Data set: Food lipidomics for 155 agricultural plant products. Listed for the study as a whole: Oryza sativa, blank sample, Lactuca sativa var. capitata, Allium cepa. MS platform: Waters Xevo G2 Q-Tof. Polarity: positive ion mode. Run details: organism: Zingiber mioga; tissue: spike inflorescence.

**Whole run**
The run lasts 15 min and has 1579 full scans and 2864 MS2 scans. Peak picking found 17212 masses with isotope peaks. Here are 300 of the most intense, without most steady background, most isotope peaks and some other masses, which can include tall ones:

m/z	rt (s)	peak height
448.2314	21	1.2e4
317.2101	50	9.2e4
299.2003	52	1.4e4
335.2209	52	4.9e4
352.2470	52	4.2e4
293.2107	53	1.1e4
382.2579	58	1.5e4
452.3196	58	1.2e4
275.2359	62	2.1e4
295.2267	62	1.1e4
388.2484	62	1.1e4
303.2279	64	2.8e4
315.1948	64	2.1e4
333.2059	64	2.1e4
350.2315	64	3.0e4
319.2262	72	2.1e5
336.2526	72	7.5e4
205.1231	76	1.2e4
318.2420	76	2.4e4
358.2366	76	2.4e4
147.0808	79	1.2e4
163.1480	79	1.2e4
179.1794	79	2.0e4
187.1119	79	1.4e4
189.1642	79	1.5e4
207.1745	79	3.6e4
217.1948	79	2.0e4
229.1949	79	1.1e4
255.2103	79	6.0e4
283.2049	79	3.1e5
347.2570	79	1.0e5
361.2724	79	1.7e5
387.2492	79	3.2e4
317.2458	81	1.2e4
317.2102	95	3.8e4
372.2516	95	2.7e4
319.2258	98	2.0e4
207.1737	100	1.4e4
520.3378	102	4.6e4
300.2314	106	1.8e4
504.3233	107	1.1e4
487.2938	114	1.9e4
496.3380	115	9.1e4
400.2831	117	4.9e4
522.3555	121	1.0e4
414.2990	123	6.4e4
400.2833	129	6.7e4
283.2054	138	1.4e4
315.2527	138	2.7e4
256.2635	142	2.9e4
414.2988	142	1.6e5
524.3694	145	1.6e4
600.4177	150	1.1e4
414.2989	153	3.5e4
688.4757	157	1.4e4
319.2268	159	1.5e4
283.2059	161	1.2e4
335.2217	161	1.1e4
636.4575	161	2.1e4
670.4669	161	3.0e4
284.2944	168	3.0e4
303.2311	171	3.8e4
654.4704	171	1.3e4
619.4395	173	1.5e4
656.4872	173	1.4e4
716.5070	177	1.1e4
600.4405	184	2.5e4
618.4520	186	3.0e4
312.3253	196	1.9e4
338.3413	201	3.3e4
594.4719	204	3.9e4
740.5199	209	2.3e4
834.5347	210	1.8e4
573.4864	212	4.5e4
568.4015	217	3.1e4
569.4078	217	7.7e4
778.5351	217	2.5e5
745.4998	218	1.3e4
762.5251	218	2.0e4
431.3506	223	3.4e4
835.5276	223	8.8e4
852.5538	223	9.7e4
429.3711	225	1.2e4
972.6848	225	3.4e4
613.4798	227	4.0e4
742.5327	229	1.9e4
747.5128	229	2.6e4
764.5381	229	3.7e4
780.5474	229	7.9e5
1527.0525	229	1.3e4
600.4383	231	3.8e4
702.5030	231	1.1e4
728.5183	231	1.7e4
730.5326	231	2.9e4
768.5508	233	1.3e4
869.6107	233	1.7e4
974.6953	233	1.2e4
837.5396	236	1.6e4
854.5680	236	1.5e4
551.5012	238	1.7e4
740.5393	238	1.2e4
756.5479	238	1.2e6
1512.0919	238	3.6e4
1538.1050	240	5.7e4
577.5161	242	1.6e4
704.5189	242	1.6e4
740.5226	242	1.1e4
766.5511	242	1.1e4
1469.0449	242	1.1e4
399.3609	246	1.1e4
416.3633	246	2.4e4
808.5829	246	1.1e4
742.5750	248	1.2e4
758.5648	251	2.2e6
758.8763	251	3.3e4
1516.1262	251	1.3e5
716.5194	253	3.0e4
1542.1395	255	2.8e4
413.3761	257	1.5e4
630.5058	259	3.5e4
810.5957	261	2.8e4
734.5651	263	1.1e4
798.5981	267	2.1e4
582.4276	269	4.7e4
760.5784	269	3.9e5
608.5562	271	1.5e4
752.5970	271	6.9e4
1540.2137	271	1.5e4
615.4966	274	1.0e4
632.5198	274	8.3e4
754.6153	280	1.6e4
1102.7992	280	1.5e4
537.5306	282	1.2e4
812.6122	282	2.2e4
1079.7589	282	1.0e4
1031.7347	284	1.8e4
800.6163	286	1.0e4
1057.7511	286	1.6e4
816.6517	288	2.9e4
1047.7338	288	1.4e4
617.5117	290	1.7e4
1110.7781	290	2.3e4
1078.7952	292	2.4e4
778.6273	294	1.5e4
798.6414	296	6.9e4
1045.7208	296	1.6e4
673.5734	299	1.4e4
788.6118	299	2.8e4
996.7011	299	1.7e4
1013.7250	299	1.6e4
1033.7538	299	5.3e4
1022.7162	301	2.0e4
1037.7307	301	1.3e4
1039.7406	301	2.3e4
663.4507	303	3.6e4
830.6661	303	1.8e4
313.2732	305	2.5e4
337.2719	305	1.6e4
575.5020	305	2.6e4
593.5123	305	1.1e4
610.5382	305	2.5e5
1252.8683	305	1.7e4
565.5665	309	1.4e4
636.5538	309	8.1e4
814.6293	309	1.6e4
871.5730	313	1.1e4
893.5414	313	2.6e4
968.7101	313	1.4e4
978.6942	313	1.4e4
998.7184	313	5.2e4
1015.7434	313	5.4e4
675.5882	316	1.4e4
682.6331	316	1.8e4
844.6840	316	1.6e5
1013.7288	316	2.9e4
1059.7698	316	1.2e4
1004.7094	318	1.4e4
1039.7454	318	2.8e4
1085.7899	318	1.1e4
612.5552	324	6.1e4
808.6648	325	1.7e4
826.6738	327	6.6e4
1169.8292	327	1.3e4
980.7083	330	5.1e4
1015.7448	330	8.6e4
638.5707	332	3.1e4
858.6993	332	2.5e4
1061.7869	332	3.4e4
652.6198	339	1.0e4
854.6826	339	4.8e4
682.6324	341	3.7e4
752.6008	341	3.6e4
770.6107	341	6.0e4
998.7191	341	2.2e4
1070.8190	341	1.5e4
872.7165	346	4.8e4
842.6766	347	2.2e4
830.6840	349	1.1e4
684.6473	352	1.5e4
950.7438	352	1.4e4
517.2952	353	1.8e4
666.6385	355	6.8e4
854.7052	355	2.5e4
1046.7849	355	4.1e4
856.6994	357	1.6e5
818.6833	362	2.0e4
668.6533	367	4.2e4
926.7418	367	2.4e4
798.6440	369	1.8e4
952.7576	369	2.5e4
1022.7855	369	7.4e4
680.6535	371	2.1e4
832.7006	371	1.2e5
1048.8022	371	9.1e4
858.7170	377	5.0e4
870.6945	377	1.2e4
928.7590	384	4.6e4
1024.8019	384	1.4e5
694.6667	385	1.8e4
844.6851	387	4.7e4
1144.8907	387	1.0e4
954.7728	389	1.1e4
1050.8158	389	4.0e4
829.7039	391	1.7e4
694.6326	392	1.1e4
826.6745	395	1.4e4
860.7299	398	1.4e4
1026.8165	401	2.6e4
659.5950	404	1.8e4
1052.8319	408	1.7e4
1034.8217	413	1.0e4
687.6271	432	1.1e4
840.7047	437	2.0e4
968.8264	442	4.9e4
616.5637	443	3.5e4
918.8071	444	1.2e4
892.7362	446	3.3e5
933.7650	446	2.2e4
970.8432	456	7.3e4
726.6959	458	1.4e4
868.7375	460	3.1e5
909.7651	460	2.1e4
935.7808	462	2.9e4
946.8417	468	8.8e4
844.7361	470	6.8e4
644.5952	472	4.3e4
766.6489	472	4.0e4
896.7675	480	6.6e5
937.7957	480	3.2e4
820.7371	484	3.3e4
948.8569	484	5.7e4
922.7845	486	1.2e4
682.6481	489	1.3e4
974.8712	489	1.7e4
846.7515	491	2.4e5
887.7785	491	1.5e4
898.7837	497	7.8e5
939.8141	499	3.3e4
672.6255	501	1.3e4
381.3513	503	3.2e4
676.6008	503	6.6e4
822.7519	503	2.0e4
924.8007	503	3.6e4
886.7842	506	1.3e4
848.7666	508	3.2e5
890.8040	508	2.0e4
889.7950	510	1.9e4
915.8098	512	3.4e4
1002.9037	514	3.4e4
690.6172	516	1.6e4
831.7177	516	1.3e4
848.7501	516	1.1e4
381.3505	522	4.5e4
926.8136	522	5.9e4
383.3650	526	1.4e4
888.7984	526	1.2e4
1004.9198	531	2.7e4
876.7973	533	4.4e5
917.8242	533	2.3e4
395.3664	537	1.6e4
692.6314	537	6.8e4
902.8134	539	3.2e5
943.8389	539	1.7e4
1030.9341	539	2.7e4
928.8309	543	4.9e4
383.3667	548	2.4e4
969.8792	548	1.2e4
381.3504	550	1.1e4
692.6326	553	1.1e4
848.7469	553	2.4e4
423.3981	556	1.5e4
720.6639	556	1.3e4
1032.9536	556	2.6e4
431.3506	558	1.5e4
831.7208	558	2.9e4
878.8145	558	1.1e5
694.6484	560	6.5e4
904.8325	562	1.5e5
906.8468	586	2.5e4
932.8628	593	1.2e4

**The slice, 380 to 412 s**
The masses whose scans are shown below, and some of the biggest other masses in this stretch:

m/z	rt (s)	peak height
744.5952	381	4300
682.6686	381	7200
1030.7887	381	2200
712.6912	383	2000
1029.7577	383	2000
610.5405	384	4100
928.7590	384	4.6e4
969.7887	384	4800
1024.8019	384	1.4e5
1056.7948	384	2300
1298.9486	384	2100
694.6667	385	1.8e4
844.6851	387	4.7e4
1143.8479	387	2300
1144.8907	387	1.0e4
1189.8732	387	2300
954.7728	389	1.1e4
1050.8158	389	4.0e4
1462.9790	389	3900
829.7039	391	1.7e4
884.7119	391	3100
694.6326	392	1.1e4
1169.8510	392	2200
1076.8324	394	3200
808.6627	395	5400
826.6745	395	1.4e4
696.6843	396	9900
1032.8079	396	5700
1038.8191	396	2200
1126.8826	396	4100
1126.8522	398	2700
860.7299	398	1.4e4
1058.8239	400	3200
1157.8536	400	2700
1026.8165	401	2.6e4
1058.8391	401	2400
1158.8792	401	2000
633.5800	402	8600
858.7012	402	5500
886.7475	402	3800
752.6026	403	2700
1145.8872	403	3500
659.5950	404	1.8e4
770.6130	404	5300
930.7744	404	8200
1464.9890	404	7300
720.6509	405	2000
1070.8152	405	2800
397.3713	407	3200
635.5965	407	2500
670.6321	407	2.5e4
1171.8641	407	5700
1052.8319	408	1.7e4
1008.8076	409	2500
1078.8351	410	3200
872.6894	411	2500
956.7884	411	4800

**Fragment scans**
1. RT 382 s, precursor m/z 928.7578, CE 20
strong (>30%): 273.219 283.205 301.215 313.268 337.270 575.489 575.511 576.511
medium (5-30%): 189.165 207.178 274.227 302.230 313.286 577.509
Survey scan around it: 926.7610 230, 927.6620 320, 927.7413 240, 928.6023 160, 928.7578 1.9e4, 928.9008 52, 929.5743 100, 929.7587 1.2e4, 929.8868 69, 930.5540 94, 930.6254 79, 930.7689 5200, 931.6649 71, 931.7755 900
Ion formula C57H102NO8+; adduct and structure open. Likely class: Glycerolipids. A better scan would help confirm this.
Annotated peaks: m/z 189.165 C14H21+; m/z 283.205 C20H27O+; m/z 301.215 C20H29O2+; m/z 575.489 C33H67O7+

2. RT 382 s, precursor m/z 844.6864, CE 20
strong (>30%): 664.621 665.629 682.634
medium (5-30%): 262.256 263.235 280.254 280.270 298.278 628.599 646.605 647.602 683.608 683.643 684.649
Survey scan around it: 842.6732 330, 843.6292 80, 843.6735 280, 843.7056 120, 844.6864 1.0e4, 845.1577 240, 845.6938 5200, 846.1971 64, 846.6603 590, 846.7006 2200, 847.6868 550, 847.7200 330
A weak lead: HexCer 42:1;O4, C48H93NO10, [M+H]+.
Annotated peaks: m/z 646.605 C46H78O+•; m/z 664.621 C42H82NO4+; m/z 682.634 C42H84NO5+

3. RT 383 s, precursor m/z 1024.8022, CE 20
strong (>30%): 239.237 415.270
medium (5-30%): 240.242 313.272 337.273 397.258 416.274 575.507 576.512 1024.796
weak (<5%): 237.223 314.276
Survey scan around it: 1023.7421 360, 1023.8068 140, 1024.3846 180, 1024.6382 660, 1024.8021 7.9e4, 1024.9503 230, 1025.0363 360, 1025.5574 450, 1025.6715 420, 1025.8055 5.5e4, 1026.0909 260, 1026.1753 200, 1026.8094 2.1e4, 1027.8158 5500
Tentatively CCCCCC=CCC=CCCCCCCCC(=O)OCC(COC1OC(C(=O)O)C(O)C(O)C1OC(=O)CCCCCCCCCCCCCCC)OC(=O)CCCCCCCCCCCCCCC or a related isomer (C59H106O12, [M+NH4]+). Likely class: Organooxygen compounds.
Annotated peaks: m/z 239.237 C16H31O+; m/z 313.272 C19H37O3+; m/z 337.273 C21H37O3+; m/z 397.258 C22H37O6+; m/z 415.270 C22H39O7+; m/z 1024.796 C59H110NO12+ (precursor)

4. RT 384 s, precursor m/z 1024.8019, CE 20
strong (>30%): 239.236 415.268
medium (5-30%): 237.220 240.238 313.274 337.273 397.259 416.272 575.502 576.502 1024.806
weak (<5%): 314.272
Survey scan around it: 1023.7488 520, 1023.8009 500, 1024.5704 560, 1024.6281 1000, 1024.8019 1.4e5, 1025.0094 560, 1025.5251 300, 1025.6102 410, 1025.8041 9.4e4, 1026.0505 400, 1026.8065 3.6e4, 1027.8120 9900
Tentatively CCCCCC=CCC=CCCCCCCCC(=O)OCC(COC1OC(C(=O)O)C(O)C(O)C1OC(=O)CCCCCCCCCCCCCCC)OC(=O)CCCCCCCCCCCCCCC or a related isomer (C59H106O12, [M+NH4]+). Likely class: Organooxygen compounds.
Annotated peaks: m/z 237.220 C16H29O+; m/z 239.236 C16H31O+; m/z 313.274 C19H37O3+; m/z 337.273 C21H37O3+; m/z 397.259 C22H37O6+; m/z 415.268 C22H39O7+; m/z 575.502 C37H67O4+; m/z 576.502 C36H66NO4+; m/z 1024.806 C59H110NO12+ (precursor)

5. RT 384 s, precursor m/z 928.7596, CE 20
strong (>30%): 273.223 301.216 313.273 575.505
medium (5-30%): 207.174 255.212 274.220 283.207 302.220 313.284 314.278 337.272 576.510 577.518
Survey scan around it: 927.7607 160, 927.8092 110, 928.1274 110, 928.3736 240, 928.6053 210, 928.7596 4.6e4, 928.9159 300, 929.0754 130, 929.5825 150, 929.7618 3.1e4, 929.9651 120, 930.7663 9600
Ion formula probably C57H102NO8+.
Annotated peaks: m/z 207.174 C14H23O+; m/z 283.207 C20H27O+; m/z 301.216 C20H29O2+; m/z 313.273 C19H37O3+; m/z 575.505 C37H67O4+; m/z 577.518 C37H69O4+

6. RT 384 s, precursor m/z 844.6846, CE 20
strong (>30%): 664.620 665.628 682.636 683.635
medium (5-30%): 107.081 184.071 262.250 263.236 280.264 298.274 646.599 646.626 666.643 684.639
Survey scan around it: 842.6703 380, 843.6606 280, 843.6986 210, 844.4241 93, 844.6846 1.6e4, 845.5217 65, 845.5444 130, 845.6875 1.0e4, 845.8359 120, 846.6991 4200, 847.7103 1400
Likely formula C48H93NO10 ([M+H]+, ion C48H94NO10+). Likely class: Sphingolipids.
Annotated peaks: m/z 263.236 C18H31O+; m/z 280.264 C18H34NO+; m/z 298.274 C18H36NO2+; m/z 646.599 C38H80NO6+; m/z 664.620 C42H82NO4+; m/z 666.643 C42H84NO4+; m/z 682.636 C42H84NO5+; m/z 683.635 C46H83O3+

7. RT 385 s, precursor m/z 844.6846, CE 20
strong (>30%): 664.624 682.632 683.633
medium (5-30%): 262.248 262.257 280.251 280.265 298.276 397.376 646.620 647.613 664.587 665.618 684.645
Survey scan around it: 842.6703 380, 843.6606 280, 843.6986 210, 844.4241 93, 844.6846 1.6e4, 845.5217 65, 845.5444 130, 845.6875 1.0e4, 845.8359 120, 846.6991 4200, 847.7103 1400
Likely formula C48H93NO10 ([M+H]+, ion C48H94NO10+). Likely class: Sphingolipids.
Annotated peaks: m/z 647.613 C46H79O+; m/z 664.587 C41H78NO5+; m/z 664.624 C42H82NO4+; m/z 682.632 C42H84NO5+; m/z 683.633 C46H83O3+

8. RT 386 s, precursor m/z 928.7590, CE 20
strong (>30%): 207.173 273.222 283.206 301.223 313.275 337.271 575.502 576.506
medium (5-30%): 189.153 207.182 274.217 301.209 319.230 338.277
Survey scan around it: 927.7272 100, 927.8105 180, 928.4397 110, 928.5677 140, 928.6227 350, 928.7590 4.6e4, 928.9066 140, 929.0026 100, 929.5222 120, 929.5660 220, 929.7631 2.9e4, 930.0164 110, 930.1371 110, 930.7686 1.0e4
Ion formula C57H102NO8+; adduct and structure open. Likely class: Glycerolipids.
Annotated peaks: m/z 273.222 C19H29O+; m/z 274.217 C18H28NO+; m/z 283.206 C20H27O+; m/z 313.275 C19H37O3+; m/z 575.502 C37H67O4+

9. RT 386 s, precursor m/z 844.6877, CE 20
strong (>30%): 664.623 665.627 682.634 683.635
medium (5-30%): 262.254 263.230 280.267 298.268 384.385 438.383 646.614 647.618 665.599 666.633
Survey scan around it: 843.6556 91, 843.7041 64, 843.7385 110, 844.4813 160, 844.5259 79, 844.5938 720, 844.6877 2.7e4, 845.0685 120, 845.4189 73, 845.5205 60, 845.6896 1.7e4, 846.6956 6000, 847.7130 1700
Likely formula C48H93NO10 ([M+H]+, ion C48H94NO10+). Likely class: Sphingolipids.
Annotated peaks: m/z 262.254 C18H32N+; m/z 384.385 C24H50NO2+; m/z 646.614 C42H80NO3+; m/z 664.623 C42H82NO4+; m/z 682.634 C42H84NO5+

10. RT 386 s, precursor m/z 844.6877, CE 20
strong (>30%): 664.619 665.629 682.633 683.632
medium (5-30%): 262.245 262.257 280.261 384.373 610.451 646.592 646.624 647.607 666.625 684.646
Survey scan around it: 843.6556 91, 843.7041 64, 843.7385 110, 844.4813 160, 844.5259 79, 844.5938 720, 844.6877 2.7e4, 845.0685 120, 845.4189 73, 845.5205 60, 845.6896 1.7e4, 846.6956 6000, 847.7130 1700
Likely formula C48H93NO10 ([M+H]+, ion C48H94NO10+). Likely class: Sphingolipids.
Annotated peaks: m/z 384.373 C28H48+•; m/z 610.451 C31H64NO10+; m/z 664.619 C46H80O2+•; m/z 682.633 C42H84NO5+; m/z 683.632 C46H83O3+

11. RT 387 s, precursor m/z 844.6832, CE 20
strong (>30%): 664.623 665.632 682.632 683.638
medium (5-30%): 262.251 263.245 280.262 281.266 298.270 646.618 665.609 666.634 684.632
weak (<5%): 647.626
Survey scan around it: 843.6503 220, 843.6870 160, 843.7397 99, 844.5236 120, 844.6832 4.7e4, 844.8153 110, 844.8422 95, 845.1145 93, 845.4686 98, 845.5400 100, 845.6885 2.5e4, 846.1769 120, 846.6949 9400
Likely formula C48H93NO10 ([M+H]+, ion C48H94NO10+). Likely class: Sphingolipids.
Annotated peaks: m/z 280.262 C18H34NO+; m/z 664.623 C42H82NO4+; m/z 665.609 C42H81O5+; m/z 682.632 C42H84NO5+; m/z 684.632 C45H82NO3+

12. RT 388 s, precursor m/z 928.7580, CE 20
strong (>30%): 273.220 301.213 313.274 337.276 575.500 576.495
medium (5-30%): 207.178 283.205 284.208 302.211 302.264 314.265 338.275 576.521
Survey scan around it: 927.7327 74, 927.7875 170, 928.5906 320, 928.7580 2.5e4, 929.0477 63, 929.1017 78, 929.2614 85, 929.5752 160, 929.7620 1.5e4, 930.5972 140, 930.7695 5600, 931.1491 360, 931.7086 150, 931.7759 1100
Ion formula C57H102NO8+; adduct and structure open. Likely class: Glycerolipids.
Annotated peaks: m/z 273.220 C19H29O+; m/z 283.205 C20H27O+; m/z 302.211 C19H28NO2+; m/z 313.274 C19H37O3+; m/z 337.276 C24H35N+•; m/z 575.500 C37H67O4+; m/z 576.521 C33H70NO6+

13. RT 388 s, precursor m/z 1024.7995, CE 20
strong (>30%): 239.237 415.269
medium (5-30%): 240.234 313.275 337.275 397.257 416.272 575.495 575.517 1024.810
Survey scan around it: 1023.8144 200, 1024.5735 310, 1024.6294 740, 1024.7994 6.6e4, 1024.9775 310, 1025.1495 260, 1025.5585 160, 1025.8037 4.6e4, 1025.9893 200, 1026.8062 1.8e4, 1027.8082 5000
Likely formula C59H106O12 ([M+NH4]+, ion C59H110NO12+). Likely class: Organooxygen compounds.
Annotated peaks: m/z 239.237 C16H31O+; m/z 313.275 C19H37O3+; m/z 337.275 C21H37O3+; m/z 397.257 C22H37O6+; m/z 415.269 C22H39O7+; m/z 1024.810 C59H110NO12+ (precursor)

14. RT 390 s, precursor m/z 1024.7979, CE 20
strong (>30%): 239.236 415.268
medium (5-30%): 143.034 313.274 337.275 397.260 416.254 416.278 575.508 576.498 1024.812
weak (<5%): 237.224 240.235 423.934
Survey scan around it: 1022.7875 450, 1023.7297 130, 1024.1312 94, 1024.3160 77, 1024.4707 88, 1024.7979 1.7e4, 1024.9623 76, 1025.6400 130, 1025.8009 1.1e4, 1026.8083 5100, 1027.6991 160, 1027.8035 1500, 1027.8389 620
Likely formula C59H106O12 ([M+NH4]+, ion C59H110NO12+). Likely class: Organooxygen compounds.
Candidates for C59H106O12 [M+NH4]+, with the chance of each: CCCCCC=CCC=CCCCCCCCC(=O)OCC(COC1OC(C(=O)O)C(O)C(O)C1OC(=O)CCCCCCCCCCCCCCC)OC(=O)CCCCCCCCCCCCCCC: 0.50; CCCCCC=CCC=CCCCCCCCC(=O)OC(COC(=O)CCCCCCCCCCCCCCC)COC1OC(C(=O)O)C(O)C(O)C1OC(=O)CCCCCCCCCCCCCCC (in silico): 0.03; other: 0.47
Annotated peaks: m/z 143.034 C6H7O4+; m/z 313.274 C19H37O3+; m/z 337.275 C21H37O3+; m/z 397.260 C22H37O6+; m/z 415.268 C22H39O7+; m/z 576.498 C36H66NO4+; m/z 1024.812 C59H110NO12+ (precursor)

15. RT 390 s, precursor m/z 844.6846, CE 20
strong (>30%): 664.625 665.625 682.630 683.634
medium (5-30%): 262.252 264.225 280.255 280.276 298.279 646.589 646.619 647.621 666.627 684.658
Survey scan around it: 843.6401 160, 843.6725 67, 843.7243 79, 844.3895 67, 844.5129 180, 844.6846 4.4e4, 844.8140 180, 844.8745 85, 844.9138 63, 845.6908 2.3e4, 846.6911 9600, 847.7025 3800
Likely formula C48H93NO10 ([M+H]+, ion C48H94NO10+).
Annotated peaks: m/z 262.252 C18H32N+; m/z 664.625 C42H82NO4+; m/z 665.625 C46H81O2+; m/z 682.630 C46H82O3+•

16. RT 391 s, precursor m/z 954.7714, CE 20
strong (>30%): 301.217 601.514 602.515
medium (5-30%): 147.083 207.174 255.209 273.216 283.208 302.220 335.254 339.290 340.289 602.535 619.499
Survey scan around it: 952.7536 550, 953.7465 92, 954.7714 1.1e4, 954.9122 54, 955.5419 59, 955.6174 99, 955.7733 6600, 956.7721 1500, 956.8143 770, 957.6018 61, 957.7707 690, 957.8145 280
Precursor ion composition C59H104NO8+; no structure assigned.
Annotated peaks: m/z 207.174 C14H23O+; m/z 255.209 C19H27+; m/z 301.217 C20H29O2+; m/z 339.290 C21H39O3+; m/z 602.515 C38H68NO4+; m/z 602.535 C35H72NO6+

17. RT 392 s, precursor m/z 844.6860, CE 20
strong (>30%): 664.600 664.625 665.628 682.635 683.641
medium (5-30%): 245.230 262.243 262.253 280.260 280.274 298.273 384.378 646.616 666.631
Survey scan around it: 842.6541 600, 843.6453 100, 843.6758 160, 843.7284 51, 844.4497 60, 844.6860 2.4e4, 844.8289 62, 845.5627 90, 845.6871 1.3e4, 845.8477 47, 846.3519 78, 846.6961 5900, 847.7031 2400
Likely formula C48H93NO10 ([M+H]+, ion C48H94NO10+). Likely class: Sphingolipids.
Annotated peaks: m/z 262.253 C18H32N+; m/z 298.273 C18H36NO2+; m/z 646.616 C42H80NO3+; m/z 664.625 C42H82NO4+; m/z 682.635 C42H84NO5+

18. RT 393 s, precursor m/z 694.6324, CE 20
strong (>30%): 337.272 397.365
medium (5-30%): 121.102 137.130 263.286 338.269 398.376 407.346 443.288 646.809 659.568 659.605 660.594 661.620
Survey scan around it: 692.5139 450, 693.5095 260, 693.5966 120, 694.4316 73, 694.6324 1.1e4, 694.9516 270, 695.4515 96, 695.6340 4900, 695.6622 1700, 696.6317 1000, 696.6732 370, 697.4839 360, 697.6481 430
Ion formula C43H84NO5+; adduct and structure open.

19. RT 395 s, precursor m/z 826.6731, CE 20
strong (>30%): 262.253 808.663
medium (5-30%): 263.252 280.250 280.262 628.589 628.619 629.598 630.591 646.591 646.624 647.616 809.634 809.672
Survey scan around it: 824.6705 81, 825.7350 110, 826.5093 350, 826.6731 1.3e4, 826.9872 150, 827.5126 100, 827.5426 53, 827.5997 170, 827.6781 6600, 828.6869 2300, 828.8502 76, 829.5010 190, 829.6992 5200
Probably HexCer 42:2;O3, C48H91NO9, as [M+H]+.
Annotated peaks: m/z 262.253 C18H32N+; m/z 280.262 C18H34NO+; m/z 628.589 C38H78NO5+; m/z 628.619 C43H80O2+•; m/z 630.591 C42H78O3+•; m/z 646.591 C45H76NO+; m/z 647.616 C46H79O+; m/z 808.663 C48H90NO8+ (H2O lost); m/z 809.672 C48H91NO8+•

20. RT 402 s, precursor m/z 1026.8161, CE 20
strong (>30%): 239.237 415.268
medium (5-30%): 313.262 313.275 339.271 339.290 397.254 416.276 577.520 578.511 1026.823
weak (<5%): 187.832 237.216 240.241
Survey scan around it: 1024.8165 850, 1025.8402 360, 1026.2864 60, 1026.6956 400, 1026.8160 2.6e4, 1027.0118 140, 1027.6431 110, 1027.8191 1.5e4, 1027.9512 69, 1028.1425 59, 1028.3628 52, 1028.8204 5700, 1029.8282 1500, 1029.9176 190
Ion formula probably C59H112NO12+.
Candidates for C59H108O12 [M+NH4]+, with the chance of each: CCCCCCCCC=CCCCCCCCC(=O)OCC(COC1OC(C(=O)O)C(O)C(O)C1OC(=O)CCCCCCCCCCCCCCC)OC(=O)CCCCCCCCCCCCCCC: 0.48; other: 0.52
Annotated peaks: m/z 239.237 C16H31O+; m/z 313.275 C19H37O3+; m/z 339.290 C21H39O3+; m/z 397.254 C29H33O+; m/z 415.268 C22H39O7+; m/z 577.520 C37H69O4+; m/z 578.511 C36H68NO4+; m/z 1026.823 C59H112NO12+ (precursor)

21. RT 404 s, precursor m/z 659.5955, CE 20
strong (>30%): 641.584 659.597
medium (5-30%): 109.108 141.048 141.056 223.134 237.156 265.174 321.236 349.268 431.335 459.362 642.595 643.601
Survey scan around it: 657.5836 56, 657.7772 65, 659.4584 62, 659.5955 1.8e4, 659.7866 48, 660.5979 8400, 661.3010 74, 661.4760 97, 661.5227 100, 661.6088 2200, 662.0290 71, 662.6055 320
Ion formula probably C43H79O4+.

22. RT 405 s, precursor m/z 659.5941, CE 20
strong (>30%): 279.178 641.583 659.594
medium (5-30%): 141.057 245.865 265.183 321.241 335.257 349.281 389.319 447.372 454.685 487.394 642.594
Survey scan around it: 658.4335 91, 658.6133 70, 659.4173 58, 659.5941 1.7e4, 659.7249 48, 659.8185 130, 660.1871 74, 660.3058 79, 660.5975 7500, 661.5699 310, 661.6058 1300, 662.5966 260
Ion formula probably C43H79O4+. A better scan would help confirm this.

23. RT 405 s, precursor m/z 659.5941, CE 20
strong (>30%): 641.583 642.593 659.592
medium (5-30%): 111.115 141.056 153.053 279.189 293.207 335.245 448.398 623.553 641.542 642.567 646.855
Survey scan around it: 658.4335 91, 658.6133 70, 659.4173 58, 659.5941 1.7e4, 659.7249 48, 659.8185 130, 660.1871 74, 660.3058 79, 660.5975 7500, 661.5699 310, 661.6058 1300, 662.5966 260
Tentative formulas, best first: C38H79N2O6+ 0.54. The first would be C38H78N2O6 as [M+H]+. Under C38H79N2O6+: assigned ions: 642.567 C38H76NO6+, 641.583 C38H77N2O5+, 448.398 C25H54NO5+, 293.207 C13H29N2O5+. Precursor loses NH3 to 642.567.

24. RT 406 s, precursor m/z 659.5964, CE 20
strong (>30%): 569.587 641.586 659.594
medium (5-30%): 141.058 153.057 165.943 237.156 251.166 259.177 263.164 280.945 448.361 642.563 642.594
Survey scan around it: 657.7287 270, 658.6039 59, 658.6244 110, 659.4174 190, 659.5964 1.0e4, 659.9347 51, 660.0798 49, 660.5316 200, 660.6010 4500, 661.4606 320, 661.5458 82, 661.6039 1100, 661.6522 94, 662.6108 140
Ion formula probably C43H79O4+.

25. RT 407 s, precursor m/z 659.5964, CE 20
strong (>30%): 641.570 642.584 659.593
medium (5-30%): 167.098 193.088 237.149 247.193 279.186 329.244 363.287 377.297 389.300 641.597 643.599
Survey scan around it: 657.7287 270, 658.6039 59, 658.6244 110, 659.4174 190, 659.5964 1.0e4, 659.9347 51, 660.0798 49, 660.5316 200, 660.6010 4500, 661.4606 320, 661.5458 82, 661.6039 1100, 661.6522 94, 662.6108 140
Ion formula probably C43H79O4+. A better scan would help confirm this. Much of the strong signal is not assigned to this ion.

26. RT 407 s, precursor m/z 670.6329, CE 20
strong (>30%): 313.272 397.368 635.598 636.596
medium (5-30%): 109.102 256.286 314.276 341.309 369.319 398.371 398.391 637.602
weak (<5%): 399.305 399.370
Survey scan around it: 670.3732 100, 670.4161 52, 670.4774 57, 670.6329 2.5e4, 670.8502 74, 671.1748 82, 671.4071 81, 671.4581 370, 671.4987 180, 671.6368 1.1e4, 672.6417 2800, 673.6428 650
Ion formula C41H84NO5+; adduct and structure open. Likely class: Glycerolipids.
Annotated peaks: m/z 109.102 C8H13+; m/z 313.272 C19H37O3+; m/z 341.309 C24H39N+•; m/z 397.368 C25H49O3+; m/z 635.598 C41H79O4+ (H2O + NH3 lost); m/z 636.596 C40H78NO4+

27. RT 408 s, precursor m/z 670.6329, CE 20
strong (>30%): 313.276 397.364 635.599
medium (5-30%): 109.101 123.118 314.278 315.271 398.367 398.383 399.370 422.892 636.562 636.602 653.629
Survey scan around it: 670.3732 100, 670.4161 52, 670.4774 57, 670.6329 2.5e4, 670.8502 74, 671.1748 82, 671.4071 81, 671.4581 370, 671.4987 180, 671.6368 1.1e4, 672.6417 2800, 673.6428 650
Ion formula probably C41H84NO5+.
Annotated peaks: m/z 109.101 C8H13+; m/z 123.118 C9H15+; m/z 313.276 C19H37O3+; m/z 635.599 C41H79O4+ (H2O + NH3 lost)

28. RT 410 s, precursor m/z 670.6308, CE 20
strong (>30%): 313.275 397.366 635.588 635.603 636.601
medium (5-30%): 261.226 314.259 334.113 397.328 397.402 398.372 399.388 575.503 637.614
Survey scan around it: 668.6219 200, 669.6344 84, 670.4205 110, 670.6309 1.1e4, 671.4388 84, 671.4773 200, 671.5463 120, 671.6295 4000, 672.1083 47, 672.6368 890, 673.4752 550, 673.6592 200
Ion formula probably C41H84NO5+.

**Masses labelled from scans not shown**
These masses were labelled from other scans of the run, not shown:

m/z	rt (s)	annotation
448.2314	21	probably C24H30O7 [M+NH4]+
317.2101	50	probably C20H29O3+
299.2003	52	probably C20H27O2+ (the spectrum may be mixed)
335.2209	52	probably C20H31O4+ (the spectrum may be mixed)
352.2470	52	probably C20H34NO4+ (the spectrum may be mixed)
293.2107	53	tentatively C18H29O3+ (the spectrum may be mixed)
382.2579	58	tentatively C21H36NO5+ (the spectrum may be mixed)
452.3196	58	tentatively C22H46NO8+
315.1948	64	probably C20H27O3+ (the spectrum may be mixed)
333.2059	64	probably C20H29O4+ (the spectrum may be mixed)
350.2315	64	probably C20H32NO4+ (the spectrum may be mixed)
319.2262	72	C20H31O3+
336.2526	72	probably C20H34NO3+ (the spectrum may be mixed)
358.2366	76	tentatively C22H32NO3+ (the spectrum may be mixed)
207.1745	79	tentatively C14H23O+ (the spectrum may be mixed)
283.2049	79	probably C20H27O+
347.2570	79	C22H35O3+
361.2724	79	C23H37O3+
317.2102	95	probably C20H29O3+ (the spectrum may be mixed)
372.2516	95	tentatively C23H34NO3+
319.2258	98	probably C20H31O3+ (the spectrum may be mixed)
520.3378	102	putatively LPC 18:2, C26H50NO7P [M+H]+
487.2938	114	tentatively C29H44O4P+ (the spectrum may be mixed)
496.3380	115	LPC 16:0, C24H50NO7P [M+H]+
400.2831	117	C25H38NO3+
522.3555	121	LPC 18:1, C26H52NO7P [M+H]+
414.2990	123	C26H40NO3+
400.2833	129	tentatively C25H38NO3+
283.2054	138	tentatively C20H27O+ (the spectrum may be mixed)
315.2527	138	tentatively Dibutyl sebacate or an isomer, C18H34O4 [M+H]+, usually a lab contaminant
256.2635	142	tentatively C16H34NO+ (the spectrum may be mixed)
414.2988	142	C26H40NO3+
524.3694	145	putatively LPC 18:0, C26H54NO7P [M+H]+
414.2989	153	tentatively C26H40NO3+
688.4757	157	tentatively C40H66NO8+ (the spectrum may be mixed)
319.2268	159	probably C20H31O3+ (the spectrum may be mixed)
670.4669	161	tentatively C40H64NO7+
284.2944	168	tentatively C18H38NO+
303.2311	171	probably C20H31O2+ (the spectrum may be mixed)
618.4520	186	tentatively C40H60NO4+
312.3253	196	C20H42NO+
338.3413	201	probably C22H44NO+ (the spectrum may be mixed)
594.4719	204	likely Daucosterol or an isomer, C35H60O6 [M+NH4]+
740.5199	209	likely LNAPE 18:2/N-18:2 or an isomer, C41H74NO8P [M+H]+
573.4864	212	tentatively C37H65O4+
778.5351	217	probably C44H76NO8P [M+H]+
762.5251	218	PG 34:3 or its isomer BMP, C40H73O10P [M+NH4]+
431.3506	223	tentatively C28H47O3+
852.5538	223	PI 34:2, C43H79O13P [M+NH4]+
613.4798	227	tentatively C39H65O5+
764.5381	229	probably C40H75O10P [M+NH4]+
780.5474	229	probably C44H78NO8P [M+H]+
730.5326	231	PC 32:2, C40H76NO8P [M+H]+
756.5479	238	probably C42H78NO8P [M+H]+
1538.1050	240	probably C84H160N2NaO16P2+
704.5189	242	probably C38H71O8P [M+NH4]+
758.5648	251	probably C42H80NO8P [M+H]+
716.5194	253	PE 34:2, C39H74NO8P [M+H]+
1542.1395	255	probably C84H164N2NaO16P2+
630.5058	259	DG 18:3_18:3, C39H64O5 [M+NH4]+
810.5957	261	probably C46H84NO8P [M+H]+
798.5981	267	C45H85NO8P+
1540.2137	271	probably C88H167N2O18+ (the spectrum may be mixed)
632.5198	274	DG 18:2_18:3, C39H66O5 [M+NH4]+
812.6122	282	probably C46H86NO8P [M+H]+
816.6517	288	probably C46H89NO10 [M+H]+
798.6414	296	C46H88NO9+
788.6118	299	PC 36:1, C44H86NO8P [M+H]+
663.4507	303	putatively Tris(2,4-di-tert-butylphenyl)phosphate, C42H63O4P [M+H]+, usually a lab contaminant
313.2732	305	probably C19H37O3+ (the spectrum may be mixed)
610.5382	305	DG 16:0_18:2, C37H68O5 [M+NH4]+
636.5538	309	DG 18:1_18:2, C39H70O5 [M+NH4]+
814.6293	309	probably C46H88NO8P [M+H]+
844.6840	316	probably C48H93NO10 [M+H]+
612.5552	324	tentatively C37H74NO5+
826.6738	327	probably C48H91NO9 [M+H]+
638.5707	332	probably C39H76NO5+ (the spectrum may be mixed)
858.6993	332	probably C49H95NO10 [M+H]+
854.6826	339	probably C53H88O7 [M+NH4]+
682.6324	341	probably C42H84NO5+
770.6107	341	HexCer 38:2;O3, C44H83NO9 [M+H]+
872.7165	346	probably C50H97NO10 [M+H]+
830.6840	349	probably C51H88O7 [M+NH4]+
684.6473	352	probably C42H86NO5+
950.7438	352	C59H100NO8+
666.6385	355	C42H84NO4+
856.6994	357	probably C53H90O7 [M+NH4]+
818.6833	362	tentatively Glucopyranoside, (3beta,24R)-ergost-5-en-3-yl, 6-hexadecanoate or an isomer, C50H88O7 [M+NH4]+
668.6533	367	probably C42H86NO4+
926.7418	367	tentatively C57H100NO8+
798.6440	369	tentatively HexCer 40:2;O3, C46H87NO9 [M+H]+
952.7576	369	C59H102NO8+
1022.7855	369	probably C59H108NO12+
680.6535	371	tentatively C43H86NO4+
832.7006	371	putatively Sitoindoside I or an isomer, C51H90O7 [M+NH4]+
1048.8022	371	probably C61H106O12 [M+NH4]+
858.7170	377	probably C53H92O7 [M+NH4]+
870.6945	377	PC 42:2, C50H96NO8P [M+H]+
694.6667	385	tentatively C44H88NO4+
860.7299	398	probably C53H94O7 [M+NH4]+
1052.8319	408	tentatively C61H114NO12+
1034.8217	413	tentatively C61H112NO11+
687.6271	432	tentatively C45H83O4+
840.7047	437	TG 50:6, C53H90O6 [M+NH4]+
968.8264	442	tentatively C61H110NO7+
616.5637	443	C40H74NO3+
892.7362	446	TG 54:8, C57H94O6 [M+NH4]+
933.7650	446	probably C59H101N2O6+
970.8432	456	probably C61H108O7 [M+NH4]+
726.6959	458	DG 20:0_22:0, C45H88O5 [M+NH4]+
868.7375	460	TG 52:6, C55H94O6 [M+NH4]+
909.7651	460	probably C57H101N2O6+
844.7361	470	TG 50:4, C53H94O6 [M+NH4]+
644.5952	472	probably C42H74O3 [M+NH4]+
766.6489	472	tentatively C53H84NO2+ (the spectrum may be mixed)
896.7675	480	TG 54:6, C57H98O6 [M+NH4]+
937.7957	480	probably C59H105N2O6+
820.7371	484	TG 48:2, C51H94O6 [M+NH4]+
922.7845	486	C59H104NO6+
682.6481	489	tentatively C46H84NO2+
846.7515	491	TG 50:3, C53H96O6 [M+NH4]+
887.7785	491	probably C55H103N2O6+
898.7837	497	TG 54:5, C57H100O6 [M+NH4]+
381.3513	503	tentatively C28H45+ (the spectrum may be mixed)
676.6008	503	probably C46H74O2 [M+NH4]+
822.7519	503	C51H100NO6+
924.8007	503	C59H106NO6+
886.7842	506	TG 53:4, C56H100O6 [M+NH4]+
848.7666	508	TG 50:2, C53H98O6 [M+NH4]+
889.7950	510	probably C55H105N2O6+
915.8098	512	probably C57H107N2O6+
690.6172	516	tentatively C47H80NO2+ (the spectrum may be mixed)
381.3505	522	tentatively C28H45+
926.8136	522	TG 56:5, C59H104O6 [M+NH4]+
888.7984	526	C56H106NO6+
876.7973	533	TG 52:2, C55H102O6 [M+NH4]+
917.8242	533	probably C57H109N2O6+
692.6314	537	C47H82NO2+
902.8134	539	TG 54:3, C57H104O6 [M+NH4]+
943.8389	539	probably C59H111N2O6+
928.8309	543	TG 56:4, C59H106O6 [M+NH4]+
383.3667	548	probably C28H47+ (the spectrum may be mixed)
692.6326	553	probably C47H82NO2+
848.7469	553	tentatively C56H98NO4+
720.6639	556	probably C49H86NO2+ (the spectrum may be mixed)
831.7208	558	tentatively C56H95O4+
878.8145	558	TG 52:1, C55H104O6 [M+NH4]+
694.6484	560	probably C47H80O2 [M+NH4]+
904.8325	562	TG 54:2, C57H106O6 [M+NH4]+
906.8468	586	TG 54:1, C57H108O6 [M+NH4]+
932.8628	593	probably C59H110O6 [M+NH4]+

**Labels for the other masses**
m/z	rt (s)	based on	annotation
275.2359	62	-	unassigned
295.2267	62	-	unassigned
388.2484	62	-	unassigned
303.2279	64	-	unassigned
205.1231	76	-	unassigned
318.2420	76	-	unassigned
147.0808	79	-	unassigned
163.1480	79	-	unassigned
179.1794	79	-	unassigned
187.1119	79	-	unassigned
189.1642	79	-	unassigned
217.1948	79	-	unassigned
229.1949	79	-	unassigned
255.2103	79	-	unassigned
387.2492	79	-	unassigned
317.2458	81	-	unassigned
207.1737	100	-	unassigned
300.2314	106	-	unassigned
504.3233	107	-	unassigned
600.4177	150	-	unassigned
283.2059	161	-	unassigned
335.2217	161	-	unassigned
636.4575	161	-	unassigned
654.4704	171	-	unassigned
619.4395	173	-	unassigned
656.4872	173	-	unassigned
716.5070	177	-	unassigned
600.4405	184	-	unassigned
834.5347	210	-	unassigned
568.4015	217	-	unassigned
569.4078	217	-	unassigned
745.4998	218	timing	probably [M+H]+ of the molecule that gives 762.5251 (PG 34:3 or its isomer BMP)
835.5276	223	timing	probably [M+H]+ of the molecule that gives 852.5538 (PI 34:2)
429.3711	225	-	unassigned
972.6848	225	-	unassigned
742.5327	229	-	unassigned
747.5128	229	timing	probably [M+H]+ of the molecule that gives 764.5381 (C40H75O10P)
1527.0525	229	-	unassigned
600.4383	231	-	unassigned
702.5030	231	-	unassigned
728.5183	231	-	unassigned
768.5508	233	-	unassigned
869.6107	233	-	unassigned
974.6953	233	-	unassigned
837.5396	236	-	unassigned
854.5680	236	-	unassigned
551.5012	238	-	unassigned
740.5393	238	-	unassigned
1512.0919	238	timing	probably [2M+H]+ of the molecule that gives 756.5479 (C42H78NO8P)
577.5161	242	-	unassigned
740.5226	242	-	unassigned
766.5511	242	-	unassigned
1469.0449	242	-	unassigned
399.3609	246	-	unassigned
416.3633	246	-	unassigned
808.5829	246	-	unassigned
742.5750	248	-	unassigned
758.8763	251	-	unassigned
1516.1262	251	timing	probably [2M+H]+ of the molecule that gives 758.5648 (C42H80NO8P)
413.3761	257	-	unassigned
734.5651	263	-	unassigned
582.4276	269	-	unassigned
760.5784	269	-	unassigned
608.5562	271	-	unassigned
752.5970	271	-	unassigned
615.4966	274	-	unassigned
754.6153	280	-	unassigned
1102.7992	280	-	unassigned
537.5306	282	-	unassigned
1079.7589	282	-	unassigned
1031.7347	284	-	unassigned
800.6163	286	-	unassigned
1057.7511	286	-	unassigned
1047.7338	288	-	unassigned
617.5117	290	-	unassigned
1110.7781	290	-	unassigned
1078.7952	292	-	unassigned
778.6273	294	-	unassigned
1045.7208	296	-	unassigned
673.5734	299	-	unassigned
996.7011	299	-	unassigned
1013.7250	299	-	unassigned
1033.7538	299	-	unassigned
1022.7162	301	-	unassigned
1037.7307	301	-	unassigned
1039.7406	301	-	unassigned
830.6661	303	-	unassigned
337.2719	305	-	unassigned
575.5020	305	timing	probably [M+H-H2O]+ of the molecule that gives 610.5382 (DG 16:0_18:2)
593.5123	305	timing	probably [M+H]+ of the molecule that gives 610.5382 (DG 16:0_18:2)
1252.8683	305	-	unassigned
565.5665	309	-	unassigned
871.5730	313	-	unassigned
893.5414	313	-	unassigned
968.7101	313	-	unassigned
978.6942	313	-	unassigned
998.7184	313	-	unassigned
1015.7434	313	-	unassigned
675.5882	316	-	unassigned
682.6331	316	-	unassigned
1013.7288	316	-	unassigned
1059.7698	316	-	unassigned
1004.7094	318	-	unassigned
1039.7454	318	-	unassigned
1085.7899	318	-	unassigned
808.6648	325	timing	probably [M+H-H2O]+ of the molecule that gives 826.6738 (C48H91NO9)
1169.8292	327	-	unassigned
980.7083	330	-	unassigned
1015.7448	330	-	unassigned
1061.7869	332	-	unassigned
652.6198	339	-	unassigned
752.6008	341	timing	probably [M+H-H2O]+ of the molecule that gives 770.6107 (HexCer 38:2;O3)
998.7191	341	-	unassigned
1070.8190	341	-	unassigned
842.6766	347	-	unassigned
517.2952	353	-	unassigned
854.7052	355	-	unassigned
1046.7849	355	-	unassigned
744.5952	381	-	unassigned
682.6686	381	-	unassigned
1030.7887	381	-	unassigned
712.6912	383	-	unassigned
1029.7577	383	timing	probably [M+Na]+ of the molecule that gives 1024.8019 (C59H106O12)
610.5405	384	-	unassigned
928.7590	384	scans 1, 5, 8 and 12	probably C57H102NO8+
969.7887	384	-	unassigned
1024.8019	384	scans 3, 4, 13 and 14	tentatively CCCCCC=CCC=CCCCCCCCC(=O)OCC(COC1OC(C(=O)O)C(O)C(O)C1OC(=O)CCCCCCCCCCCCCCC)OC(=O)CCCCCCCCCCCCCCC or an isomer, C59H106O12 [M+NH4]+
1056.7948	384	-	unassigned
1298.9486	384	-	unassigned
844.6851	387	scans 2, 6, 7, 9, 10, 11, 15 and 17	tentatively HexCer 42:1;O4, C48H93NO10 [M+H]+
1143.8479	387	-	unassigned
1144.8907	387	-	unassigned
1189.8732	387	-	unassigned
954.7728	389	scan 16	C59H104NO8+
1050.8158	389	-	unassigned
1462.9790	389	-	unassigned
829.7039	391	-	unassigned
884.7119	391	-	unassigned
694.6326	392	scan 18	probably C43H84NO5+
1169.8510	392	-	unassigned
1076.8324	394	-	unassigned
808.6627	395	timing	probably [M+H-H2O]+ of the molecule that gives 826.6745 (likely HexCer 42:2;O3)
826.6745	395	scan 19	likely HexCer 42:2;O3, C48H91NO9 [M+H]+
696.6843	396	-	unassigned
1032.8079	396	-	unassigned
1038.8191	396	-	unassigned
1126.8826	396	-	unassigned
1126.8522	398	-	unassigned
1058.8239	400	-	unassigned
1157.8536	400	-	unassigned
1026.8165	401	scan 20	tentatively C59H112NO12+
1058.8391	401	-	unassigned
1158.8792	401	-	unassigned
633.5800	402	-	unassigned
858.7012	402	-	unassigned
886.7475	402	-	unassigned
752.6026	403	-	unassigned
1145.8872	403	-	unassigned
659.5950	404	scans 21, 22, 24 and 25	tentatively C43H79O4+
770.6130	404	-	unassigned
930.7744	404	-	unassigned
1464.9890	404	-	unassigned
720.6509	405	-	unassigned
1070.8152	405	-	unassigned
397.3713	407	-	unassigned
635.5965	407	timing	probably an in-source fragment of the molecule that gives 670.6321 (C41H84NO5+)
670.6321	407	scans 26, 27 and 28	C41H84NO5+
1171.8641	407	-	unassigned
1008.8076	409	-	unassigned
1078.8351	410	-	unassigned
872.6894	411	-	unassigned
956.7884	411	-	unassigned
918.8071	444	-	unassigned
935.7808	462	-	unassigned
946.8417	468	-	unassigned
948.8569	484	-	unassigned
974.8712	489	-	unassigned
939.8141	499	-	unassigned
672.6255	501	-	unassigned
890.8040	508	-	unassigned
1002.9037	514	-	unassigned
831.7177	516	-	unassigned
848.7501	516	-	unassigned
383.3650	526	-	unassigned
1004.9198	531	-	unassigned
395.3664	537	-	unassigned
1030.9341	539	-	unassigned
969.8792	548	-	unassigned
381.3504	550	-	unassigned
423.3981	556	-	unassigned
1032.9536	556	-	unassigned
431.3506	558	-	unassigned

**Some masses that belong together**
- At 218 s, 2 masses probably come from one molecule, PG 34:3 or its isomer BMP (C40H73O10P): 762.5251 [M+NH4]+ and 745.4998 [M+H]+.
- At 223 s, 2 masses probably come from one molecule, PI 34:2 (C43H79O13P): 852.5538 [M+NH4]+ and 835.5276 [M+H]+.
- At 229 s, 2 masses probably come from one molecule, C40H75O10P: 764.5381 [M+NH4]+ and 747.5128 [M+H]+.
- At 238 s, 2 masses probably come from one molecule, C42H78NO8P: 756.5479 [M+H]+ and 1512.0919 [2M+H]+.
- At 251 s, 2 masses probably come from one molecule, C42H80NO8P: 758.5648 [M+H]+ and 1516.1262 [2M+H]+.
- At 305 s, 3 masses probably come from one molecule, DG 16:0_18:2 (C37H68O5): 610.5382 [M+NH4]+, 593.5123 [M+H]+ and 575.5020 [M+H-H2O]+.
- At 327 s, 2 masses probably come from one molecule, C48H91NO9: 826.6738 [M+H]+ and 808.6648 [M+H-H2O]+.
- At 341 s, 2 masses probably come from one molecule, HexCer 38:2;O3 (C44H83NO9): 770.6107 [M+H]+ and 752.6008 [M+H-H2O]+.
- At 384 s, 2 masses probably come from one molecule, tentatively CCCCCC=CCC=CCCCCCCCC(=O)OCC(COC1OC(C(=O)O)C(O)C(O)C1OC(=O)CCCCCCCCCCCCCCC)OC(=O)CCCCCCCCCCCCCCC or an isomer (C59H106O12): 1024.8019 [M+NH4]+ and 1029.7577 [M+Na]+.
- At 395 s, 2 masses probably come from one molecule, likely HexCer 42:2;O3 (C48H91NO9): 826.6745 [M+H]+ and 808.6627 [M+H-H2O]+.